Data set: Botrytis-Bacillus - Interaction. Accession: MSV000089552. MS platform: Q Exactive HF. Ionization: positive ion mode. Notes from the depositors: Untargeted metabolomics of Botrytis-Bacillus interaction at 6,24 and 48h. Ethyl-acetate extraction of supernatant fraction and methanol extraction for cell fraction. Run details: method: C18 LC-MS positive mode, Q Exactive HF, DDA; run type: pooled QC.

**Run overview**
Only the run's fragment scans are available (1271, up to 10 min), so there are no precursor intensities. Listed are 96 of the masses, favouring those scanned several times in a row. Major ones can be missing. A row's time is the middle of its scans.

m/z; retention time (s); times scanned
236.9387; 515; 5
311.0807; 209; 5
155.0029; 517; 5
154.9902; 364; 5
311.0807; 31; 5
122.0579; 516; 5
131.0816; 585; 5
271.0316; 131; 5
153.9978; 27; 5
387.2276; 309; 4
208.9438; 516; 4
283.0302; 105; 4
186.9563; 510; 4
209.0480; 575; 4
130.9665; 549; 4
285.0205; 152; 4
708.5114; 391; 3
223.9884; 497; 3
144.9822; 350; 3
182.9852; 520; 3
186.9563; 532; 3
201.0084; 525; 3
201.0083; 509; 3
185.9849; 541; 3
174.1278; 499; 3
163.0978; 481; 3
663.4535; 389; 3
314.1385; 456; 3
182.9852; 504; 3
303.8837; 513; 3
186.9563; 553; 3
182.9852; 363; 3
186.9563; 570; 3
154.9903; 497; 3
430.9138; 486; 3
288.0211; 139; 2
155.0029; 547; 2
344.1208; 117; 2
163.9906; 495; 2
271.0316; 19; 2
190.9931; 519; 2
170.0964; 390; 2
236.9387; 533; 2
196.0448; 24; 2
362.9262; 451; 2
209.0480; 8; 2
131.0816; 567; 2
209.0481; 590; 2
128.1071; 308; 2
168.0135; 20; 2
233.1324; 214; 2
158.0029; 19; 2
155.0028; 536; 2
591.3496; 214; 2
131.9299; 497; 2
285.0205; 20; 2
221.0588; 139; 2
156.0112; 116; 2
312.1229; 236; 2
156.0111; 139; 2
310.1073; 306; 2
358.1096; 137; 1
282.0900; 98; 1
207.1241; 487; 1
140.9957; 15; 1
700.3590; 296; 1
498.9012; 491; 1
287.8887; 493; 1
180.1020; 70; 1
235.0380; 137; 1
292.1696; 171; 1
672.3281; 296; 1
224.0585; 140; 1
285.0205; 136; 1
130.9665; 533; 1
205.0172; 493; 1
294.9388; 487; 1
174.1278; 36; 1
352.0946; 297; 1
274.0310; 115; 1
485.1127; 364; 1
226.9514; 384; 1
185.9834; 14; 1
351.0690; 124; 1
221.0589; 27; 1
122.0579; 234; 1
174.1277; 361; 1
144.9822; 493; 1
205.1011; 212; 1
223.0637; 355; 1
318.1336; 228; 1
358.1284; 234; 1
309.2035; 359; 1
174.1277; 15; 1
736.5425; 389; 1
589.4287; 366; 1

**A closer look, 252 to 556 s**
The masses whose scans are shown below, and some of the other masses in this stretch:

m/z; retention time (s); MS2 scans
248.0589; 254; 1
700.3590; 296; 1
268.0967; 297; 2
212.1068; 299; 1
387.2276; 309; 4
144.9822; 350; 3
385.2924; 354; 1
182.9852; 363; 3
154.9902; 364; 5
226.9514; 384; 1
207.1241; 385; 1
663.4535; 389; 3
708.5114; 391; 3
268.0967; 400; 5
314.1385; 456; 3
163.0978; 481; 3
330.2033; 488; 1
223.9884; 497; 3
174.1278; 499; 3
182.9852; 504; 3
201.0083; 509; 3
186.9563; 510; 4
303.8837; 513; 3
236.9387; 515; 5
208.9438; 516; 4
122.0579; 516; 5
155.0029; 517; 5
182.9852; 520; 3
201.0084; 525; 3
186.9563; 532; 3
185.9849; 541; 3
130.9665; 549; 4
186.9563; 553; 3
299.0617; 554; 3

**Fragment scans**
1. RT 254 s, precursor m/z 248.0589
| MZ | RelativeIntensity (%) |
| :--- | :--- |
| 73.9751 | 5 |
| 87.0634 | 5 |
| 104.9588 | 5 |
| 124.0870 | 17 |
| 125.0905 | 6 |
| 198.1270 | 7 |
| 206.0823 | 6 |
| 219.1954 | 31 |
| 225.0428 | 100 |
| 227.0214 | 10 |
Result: Likely siloxane background ion. (p = 0.95)

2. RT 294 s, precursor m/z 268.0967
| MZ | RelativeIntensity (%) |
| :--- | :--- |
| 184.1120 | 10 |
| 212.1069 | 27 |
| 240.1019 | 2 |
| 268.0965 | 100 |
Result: The ion is C16H14NO3+. (p = 1.00). Class: Coumarins and derivatives.
Annotated peaks:
268.0965 C16H14NO3+ (precursor)
240.1019 C15H14NO2+ (CO lost)
212.1069 C14H14NO+ (C2O2 lost)
184.1120 C13H14N+ (C3O3 lost)

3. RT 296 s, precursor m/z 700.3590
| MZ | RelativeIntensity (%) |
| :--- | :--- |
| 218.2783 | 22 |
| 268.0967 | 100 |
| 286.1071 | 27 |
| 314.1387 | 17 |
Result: Tentative formulas, best first: C40H50N3O8+, score 0.12.

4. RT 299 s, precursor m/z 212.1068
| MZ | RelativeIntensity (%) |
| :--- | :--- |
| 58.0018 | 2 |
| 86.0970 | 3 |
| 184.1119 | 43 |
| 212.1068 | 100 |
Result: C14H14NO+; most likely C14H13NO as [M+H]+. No structure assigned. (p = 0.76).
Annotated peaks:
212.1068 C14H14NO+ (precursor)
184.1119 C13H14N+ (CO lost)

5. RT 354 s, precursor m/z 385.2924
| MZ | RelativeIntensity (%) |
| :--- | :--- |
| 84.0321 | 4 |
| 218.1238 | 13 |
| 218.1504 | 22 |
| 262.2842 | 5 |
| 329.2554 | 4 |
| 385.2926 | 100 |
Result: The ion is C20H42NaO5+. Another ion of the same compound would help confirm this.

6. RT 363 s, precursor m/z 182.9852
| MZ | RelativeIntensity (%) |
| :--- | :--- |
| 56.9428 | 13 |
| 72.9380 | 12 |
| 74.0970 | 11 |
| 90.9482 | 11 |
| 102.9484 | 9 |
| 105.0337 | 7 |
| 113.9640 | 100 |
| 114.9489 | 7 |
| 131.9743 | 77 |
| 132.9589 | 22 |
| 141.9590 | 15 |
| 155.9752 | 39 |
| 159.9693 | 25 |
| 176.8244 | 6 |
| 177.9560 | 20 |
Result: Likely inorganic or metal-containing ion. (p = 0.80)

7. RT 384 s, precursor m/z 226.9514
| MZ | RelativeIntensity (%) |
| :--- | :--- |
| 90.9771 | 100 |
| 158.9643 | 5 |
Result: Likely salt cluster ion. (p = 0.65)

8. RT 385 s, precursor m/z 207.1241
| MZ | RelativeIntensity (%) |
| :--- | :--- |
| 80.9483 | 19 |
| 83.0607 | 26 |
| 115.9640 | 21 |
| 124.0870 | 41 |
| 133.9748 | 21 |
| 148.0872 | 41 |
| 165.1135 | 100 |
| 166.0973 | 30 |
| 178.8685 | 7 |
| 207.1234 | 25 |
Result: C10H15N4O+; most likely C10H14N4O as [M+H]+. No structure assigned. (p = 0.79).
Annotated peaks:
207.1234 C10H15N4O+ (precursor)
166.0973 C8H12N3O+ (C2H3N lost)
165.1135 C8H13N4+ (C2H2O lost)
148.0872 C8H10N3+ (C2H5NO lost)
124.0870 C6H10N3+ (C4H5NO lost)
83.0607 C4H7N2+

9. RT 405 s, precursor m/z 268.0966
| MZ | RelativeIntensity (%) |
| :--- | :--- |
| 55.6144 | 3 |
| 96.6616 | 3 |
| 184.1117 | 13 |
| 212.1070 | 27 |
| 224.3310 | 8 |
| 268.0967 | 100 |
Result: The ion is C16H14NO3+. (p = 0.95). Class: Coumarins and derivatives.
Annotated peaks:
268.0967 C16H14NO3+ (precursor)
212.1070 C14H14NO+ (C2O2 lost)
184.1117 C13H14N+ (C3O3 lost)

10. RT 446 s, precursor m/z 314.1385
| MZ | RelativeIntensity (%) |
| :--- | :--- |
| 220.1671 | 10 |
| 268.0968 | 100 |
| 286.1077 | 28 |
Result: [M+H]+ of C18H19NO4; best candidate, uncertain: Coumarin 314, CCOC(=O)c1cc2cc3c4c(c2oc1=O)CCCN4CCC3. (p = 0.67). Class: Coumarins and derivatives.
Annotated peaks:
286.1077 C16H16NO4+ (C2H4 lost)
268.0968 C16H14NO3+ (C2H6O lost)
Chance of each structure for C18H19NO4 [M+H]+:
Coumarin 314, CCOC(=O)c1cc2cc3c4c(c2oc1=O)CCCN4CCC3: 0.67
none of these: 0.33

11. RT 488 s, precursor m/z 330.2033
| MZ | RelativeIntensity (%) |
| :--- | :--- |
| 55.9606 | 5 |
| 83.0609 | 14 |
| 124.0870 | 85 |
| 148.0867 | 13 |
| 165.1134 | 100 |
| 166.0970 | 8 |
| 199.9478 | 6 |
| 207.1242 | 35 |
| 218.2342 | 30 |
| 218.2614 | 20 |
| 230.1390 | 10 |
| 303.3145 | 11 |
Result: Tentative composition C16H24N7O+. Another ion of the same compound would help confirm this. (p = 0.55).
Annotated peaks:
207.1242 C10H15N4O+
166.0970 C8H12N3O+
165.1134 C8H13N4+
148.0867 C8H10N3+
124.0870 C6H10N3+
83.0609 C4H7N2+

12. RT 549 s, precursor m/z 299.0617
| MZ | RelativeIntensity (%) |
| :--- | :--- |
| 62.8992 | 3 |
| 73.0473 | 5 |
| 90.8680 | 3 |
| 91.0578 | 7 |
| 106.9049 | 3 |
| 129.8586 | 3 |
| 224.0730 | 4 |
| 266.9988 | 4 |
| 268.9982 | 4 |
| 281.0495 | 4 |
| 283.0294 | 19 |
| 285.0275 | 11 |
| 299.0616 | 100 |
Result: Likely metal adduct ion. (p = 0.52)

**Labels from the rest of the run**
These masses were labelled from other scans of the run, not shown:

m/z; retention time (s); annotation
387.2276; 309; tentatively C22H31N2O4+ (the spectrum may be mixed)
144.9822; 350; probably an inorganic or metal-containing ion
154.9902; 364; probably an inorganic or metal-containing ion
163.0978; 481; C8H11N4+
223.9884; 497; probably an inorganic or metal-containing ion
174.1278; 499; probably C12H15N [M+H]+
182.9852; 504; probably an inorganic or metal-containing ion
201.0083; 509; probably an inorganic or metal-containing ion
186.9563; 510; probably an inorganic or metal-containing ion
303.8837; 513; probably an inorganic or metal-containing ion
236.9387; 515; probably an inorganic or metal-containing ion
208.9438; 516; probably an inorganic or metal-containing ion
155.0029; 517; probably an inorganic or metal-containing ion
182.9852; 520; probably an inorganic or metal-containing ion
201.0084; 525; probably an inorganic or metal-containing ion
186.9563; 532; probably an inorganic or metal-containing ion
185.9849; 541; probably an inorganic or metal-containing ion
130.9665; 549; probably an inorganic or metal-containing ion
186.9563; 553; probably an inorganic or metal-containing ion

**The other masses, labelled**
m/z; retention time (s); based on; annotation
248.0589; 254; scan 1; probably a siloxane background ion
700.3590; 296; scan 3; unknown
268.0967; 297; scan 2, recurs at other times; C16H14NO3+ (perhaps background, or a peak's tail)
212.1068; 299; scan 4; probably C14H13NO [M+H]+
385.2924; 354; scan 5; probably C20H42NaO5+
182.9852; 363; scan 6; probably an inorganic or metal-containing ion
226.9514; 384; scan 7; probably a salt cluster ion
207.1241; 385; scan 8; probably C10H14N4O [M+H]+
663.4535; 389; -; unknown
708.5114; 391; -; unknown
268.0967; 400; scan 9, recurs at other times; C16H14NO3+ (perhaps background, or a peak's tail)
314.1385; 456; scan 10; tentatively Coumarin 314, C18H19NO4 [M+H]+, usually a lab contaminant
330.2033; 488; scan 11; tentatively C16H24N7O+
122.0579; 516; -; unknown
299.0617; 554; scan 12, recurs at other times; probably a metal adduct ion (perhaps background, or a peak's tail)